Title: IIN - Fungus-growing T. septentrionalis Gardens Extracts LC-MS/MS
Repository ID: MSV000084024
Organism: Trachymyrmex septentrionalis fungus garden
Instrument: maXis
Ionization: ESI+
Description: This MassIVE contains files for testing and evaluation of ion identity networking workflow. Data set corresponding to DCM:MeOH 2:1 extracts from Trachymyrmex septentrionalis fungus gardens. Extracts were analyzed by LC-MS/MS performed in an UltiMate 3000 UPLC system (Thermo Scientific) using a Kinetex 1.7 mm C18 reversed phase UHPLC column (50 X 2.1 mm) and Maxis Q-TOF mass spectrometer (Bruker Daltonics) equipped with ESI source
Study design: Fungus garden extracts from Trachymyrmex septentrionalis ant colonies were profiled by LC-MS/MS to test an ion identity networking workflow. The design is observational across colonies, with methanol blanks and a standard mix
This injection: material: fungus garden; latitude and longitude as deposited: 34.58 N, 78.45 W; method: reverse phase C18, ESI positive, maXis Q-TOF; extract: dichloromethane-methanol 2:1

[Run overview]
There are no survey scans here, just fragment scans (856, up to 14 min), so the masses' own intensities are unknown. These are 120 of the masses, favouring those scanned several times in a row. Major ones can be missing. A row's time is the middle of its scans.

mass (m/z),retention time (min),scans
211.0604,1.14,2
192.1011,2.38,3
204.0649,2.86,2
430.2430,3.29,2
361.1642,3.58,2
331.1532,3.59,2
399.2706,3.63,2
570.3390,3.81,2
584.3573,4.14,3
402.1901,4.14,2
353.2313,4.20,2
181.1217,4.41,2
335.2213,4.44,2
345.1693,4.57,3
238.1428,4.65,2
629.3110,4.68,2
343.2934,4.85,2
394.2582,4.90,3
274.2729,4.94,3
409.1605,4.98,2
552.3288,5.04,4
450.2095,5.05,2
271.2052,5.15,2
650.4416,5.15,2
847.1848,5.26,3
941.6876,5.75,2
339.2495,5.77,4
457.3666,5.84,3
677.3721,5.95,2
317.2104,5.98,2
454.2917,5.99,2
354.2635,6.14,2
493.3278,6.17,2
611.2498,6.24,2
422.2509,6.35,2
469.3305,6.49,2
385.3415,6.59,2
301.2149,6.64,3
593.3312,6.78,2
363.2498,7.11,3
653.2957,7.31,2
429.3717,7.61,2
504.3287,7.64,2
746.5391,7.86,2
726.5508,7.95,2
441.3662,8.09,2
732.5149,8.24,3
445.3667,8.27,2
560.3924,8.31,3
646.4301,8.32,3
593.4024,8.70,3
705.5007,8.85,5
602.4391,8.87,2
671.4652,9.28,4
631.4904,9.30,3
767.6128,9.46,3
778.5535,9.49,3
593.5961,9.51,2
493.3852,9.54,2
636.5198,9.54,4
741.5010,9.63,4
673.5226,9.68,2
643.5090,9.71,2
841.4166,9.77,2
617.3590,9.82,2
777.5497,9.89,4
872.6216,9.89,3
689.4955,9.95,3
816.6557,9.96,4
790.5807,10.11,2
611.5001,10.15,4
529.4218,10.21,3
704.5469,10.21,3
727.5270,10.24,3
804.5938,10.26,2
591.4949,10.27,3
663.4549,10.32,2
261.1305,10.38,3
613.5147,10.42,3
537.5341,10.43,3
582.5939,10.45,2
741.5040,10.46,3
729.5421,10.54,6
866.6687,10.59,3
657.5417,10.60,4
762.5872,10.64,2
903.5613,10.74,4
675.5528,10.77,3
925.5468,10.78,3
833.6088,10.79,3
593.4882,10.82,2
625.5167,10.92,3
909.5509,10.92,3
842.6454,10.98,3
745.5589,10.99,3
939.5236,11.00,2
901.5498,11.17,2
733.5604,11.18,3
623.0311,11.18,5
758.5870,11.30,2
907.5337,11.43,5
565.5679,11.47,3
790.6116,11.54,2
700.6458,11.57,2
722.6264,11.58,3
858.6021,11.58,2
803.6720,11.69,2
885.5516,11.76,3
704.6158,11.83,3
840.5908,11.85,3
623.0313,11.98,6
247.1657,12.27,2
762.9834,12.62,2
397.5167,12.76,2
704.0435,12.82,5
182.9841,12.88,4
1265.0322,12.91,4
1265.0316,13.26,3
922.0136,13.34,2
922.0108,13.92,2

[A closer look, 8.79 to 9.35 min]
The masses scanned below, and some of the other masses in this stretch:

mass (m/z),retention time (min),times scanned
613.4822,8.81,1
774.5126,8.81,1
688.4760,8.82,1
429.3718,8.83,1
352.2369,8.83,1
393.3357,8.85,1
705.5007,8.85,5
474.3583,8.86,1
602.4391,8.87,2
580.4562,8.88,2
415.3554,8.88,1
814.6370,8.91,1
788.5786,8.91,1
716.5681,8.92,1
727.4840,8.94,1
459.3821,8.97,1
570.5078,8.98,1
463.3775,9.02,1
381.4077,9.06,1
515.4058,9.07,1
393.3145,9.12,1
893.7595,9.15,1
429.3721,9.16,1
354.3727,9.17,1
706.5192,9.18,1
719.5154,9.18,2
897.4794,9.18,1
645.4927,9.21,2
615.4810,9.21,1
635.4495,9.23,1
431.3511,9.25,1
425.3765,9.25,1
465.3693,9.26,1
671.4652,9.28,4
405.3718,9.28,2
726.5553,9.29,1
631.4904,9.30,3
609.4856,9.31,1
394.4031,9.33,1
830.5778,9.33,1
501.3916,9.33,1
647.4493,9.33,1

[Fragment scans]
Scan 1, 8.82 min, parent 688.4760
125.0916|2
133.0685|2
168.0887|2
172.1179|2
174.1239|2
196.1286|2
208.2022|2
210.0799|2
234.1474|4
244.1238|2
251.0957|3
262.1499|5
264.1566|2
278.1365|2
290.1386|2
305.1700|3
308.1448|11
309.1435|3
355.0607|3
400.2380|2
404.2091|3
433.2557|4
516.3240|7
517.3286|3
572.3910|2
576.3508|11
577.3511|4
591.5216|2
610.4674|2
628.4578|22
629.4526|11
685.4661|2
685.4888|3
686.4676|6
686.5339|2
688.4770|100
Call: Mass differences fit C2H4O2 to 628.4578. By mass alone: 172.1179 C6H14N5O+. Formula: undetermined. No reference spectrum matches.

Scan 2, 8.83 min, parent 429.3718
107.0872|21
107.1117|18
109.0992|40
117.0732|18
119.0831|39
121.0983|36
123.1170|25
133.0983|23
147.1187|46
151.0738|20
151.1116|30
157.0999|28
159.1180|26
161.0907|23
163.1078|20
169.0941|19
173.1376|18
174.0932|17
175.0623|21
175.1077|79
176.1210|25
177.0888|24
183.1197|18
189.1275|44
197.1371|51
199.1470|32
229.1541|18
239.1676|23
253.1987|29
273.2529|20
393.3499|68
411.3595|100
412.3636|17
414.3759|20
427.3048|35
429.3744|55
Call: The ion is C29H49O2+. Some main peaks are unassigned, so the spectrum may be mixed.

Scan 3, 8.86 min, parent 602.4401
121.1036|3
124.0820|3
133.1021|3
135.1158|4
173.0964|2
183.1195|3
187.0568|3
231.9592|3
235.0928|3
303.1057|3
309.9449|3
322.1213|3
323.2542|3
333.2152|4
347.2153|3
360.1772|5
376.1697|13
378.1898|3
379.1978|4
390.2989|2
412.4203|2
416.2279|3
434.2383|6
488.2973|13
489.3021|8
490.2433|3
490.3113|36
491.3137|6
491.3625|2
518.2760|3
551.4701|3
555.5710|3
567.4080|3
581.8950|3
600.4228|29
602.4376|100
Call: Ion formula probably C34H61NNaO6+. This scan alone may not settle the call.
Peak formulas, by exact mass:
133.1021 C10H13+
135.1158 C10H15+
173.0964 C12H13O+
187.0568 C6H12NaO5+
235.0928 C11H16NaO4+
323.2542 C18H36NaO3+
360.1772 C18H27NNaO5+
376.1697 C18H27NNaO6+
378.1898 C18H29NNaO6+
488.2973 C26H43NNaO6+
490.3113 C26H45NNaO6+
602.4376 C34H61NNaO6+ (precursor)

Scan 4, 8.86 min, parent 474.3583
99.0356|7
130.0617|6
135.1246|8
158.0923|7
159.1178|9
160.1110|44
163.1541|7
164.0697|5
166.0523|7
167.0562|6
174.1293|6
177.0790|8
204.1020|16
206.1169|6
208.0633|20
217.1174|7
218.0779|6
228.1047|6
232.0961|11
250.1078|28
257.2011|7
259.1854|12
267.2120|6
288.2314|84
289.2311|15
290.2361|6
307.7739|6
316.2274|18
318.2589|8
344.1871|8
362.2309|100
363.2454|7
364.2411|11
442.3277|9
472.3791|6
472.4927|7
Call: Ion formula probably C29H48NO4+.
Peak formulas, by exact mass:
159.1178 C12H15+
160.1110 C11H14N+
164.0697 C9H10NO2+
204.1020 C12H14NO2+
206.1169 C12H16NO2+
232.0961 C13H14NO3+
250.1078 C13H16NO4+
267.2120 C20H27+
288.2314 C19H30NO+
316.2274 C20H30NO2+
362.2309 C21H32NO4+
442.3277 C28H44NO3+ loss of CH4O

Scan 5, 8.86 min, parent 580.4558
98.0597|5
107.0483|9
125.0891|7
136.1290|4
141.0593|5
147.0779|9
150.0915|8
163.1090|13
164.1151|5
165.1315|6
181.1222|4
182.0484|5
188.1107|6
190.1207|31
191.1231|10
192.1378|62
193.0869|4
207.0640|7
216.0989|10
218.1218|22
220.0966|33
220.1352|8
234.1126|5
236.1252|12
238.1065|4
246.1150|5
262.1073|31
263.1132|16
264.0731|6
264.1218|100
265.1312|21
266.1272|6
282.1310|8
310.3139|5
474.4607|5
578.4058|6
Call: Ion formula probably C34H62NO6+. This ion alone may not settle the call.
Peak formulas, by exact mass:
98.0597 C5H8NO+
107.0483 C7H7O+
150.0915 C9H12NO+
181.1222 C11H17O2+
192.1378 C12H18NO+
193.0869 C11H13O3+
207.0640 C11H11O4+
220.0966 C12H14NO3+
234.1126 C13H16NO3+
238.1065 C12H16NO4+
262.1073 C14H16NO4+
264.1218 C14H18NO4+
282.1310 C14H20NO5+

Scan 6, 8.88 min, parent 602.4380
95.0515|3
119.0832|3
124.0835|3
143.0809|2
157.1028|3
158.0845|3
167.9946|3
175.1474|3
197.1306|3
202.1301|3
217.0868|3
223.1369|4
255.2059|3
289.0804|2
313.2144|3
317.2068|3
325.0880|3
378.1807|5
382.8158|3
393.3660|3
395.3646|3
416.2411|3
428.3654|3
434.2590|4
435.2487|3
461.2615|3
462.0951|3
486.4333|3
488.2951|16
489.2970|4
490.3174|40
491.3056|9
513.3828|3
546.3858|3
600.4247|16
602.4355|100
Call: Ion formula probably C34H61NNaO6+. This scan alone may not settle the call.
Peak formulas, by exact mass:
175.1474 C13H19+
217.0868 C13H13O3+
317.2068 C18H30NaO3+
416.2411 C22H35NNaO5+
486.4333 C32H56NO2+
488.2951 C26H43NNaO6+
490.3174 C26H45NNaO6+
602.4355 C34H61NNaO6+ (precursor)

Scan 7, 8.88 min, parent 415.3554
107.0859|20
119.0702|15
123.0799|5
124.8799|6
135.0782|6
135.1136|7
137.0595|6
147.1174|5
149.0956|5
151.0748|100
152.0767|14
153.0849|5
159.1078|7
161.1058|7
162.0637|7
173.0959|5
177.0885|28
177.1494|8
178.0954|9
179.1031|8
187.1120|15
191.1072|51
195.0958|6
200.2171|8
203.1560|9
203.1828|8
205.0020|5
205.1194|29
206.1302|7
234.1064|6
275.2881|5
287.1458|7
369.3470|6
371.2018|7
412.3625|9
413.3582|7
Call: Ion formula probably C28H47O2+.
Structure candidates for C28H46O2 [M+H]+, most likely first:
dehydro-gamma-tocopherol, Cc1c(O)cc2c(c1C)OC(C)(CCCC(C)CCCC(C)CCCC(C)C)C=C2: 14%
CC(=CCCC1(C)CCc2cc(O)c(C)c(C)c2O1)CCCC(C)CCCC(C)C: 9%
CC(C)=CCCC(C)CCCC(C)CCCC1(C)CCc2cc(O)c(C)c(C)c2O1: 8%
CC(=CCCC(C)CCCC1(C)CCc2cc(O)c(C)c(C)c2O1)CCCC(C)C: 7%
CC(C)=CCCC(C)CCCC(C)CCCC1(C)CCc2c(C)c(O)cc(C)c2O1: 5%
none of these: 57%
Peak formulas, by exact mass:
107.0859 C8H11+
123.0799 C8H11O+
137.0595 C8H9O2+
147.1174 C11H15+
149.0956 C10H13O+
151.0748 C9H11O2+
173.0959 C12H13O+
187.1120 C13H15O+
191.1072 C12H15O2+

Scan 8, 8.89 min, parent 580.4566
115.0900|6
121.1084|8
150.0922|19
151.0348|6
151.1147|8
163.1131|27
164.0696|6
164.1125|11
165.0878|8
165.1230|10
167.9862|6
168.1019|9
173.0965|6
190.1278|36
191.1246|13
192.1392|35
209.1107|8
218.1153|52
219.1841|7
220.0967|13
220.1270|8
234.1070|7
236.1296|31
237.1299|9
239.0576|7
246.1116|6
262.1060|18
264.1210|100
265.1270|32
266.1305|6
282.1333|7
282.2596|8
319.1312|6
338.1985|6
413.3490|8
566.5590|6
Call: Ion formula probably C34H62NO6+. This ion alone may not settle the call.
Peak formulas, by exact mass:
150.0922 C9H12NO+
164.0696 C9H10NO2+
168.1019 C9H14NO2+
173.0965 C12H13O+
192.1392 C12H18NO+
220.0967 C12H14NO3+
236.1296 C13H18NO3+
246.1116 C14H16NO3+
262.1060 C14H16NO4+
264.1210 C14H18NO4+
282.1333 C14H20NO5+
338.1985 C18H28NO5+

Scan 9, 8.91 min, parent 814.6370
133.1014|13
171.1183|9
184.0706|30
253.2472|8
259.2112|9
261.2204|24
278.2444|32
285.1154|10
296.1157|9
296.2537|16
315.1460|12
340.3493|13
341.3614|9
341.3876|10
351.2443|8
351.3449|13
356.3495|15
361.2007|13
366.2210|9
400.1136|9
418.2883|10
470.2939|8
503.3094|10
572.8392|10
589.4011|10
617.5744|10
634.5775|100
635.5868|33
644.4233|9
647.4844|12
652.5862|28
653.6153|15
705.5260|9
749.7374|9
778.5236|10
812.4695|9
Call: Mass differences fit C6H10O5 to 652.5862, C6H12O6 to 634.5775. By mass alone: 133.1014 C10H13+. Formula: undetermined. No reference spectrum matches.

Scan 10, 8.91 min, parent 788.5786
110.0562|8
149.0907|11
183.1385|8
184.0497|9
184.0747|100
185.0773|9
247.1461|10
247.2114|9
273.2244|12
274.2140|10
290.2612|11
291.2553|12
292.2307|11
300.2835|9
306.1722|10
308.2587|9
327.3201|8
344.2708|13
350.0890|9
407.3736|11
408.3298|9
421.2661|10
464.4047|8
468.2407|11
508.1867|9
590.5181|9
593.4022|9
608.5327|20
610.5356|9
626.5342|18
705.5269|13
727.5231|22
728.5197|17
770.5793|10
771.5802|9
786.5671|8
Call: Ion formula probably C43H83NO9P+.
Peak formulas, by exact mass:
183.1385 C11H19O2+
306.1722 C17H24NO4+
308.2587 C19H34NO2+
408.3298 C21H46NO6+
626.5342 C37H72NO6+
727.5231 C41H76O8P+ loss of C2H7NO
728.5197 C40H75NO8P+ loss of C3H8O

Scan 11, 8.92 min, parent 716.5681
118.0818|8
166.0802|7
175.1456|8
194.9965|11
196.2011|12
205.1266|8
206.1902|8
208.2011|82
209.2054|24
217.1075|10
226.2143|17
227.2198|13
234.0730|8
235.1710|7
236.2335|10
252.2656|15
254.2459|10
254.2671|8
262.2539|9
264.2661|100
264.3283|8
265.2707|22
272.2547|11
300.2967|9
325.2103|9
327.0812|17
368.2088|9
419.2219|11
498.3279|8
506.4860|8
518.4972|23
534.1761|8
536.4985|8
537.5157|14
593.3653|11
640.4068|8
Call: Ion C40H78NO9+, likely [M+H]+ of C40H77NO9; structure open. Some main peaks are unassigned, so the spectrum may be mixed.

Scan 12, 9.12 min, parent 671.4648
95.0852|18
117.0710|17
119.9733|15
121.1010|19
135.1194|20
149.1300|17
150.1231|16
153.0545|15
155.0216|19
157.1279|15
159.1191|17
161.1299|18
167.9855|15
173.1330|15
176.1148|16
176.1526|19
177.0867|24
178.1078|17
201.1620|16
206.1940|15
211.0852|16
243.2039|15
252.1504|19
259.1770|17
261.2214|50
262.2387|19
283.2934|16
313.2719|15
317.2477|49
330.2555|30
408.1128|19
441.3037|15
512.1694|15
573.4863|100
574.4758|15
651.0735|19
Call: Ion formula probably C37H68O8P+. This scan alone may not settle the call.

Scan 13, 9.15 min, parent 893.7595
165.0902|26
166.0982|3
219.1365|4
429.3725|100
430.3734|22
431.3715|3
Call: The ion is C58H101O6+.
Peak formulas, by exact mass:
165.0902 C10H13O2+
219.1365 C14H19O2+
429.3725 C29H49O2+

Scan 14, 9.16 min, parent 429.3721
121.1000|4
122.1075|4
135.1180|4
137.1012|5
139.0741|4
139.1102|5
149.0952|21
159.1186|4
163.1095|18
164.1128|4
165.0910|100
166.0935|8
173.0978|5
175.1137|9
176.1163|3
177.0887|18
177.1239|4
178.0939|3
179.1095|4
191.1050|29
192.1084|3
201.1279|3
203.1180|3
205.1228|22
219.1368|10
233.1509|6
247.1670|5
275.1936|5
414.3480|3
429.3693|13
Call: The ion is C29H49O2+.
Structure candidates for C29H48O2 [M+H]+, most likely first:
Cc1c(C)c2c(c(C)c1O)CCC(C)(C=CCC(C)CCCC(C)CCCC(C)C)O2: 26%
none of these: 74%
Peak formulas, by exact mass:
135.1180 C10H15+
149.0952 C10H13O+
165.0910 C10H13O2+
191.1050 C12H15O2+
205.1228 C13H17O2+
219.1368 C14H19O2+
247.1670 C16H23O2+
429.3693 C29H49O2+ (precursor)

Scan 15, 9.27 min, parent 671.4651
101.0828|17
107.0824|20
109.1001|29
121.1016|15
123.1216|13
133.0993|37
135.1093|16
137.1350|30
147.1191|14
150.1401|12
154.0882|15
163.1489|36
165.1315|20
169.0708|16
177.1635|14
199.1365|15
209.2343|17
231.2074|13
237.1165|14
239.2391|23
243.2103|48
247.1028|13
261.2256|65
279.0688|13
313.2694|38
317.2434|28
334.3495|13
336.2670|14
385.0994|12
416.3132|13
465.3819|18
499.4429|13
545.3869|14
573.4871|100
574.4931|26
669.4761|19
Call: Ion C37H68O8P+, likely [M+H]+ of C37H67O8P; structure open.

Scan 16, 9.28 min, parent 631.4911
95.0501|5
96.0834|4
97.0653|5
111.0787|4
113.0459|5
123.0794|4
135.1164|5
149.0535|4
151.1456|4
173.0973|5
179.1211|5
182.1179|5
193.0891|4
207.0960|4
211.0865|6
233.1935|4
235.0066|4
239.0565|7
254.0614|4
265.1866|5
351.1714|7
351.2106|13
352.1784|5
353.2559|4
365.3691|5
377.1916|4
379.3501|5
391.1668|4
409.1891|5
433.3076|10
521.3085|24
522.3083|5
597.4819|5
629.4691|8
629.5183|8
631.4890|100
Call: By mass alone: 95.0501 C6H7O+. Formula: undetermined. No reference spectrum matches.

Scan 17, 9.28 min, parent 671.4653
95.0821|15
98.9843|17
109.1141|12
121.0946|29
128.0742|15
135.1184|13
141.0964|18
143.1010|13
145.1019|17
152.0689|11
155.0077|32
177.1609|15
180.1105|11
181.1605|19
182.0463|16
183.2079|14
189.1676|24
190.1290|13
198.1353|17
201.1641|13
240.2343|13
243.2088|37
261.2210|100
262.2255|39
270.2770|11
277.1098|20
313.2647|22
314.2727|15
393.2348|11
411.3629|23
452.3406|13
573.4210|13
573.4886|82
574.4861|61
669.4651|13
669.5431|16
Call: Likely the lipid PA 34:3 (C37H67O8P, [M+H]+).

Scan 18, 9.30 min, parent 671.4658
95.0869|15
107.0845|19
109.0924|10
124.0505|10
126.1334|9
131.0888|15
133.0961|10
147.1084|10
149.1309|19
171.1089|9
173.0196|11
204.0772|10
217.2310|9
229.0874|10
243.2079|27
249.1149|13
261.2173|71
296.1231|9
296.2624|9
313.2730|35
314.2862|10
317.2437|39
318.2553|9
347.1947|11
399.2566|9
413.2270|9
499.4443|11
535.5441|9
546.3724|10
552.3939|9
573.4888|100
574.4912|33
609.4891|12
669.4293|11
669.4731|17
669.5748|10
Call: Ion C37H68O8P+, likely [M+H]+ of C37H67O8P; structure open. Some main peaks are unassigned, so the spectrum may be mixed.

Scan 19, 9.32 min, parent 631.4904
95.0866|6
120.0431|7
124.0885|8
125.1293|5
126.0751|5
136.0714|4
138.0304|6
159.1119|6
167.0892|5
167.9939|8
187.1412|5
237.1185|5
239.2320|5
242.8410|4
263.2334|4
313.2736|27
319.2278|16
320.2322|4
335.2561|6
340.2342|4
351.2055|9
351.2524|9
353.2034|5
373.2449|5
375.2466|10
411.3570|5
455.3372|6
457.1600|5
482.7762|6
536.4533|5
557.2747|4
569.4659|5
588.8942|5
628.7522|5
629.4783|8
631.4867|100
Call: By mass alone: 95.0866 C7H11+. Formula: undetermined. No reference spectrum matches.

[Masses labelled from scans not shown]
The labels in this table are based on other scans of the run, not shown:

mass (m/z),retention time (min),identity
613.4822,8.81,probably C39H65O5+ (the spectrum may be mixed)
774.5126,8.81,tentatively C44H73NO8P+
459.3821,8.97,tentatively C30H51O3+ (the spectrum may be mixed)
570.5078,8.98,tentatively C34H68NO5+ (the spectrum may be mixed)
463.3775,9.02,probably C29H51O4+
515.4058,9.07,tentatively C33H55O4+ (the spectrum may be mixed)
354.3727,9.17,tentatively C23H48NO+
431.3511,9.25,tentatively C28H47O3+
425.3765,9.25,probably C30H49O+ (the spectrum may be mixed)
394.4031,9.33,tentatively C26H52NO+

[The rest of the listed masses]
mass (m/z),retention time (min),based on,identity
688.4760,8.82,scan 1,unknown
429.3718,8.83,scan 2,probably C29H49O2+ (the spectrum may be mixed)
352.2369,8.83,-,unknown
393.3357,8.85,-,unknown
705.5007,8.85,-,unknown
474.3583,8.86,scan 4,tentatively C29H48NO4+
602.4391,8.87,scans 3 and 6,tentatively C34H61NNaO6+
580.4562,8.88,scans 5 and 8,tentatively C34H62NO6+
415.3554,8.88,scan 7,tentatively C28H47O2+
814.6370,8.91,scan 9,unknown
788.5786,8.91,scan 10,tentatively C43H83NO9P+
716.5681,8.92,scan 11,probably C40H77NO9 [M+H]+ (the spectrum may be mixed)
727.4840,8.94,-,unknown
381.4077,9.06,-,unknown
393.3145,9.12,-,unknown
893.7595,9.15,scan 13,C58H101O6+
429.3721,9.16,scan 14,C29H49O2+
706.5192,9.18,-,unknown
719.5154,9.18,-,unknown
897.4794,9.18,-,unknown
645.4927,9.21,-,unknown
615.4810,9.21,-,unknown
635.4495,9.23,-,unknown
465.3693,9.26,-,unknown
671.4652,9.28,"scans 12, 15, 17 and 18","likely PA 34:3, C37H67O8P [M+H]+"
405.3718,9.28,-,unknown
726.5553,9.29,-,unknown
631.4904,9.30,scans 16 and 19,unknown
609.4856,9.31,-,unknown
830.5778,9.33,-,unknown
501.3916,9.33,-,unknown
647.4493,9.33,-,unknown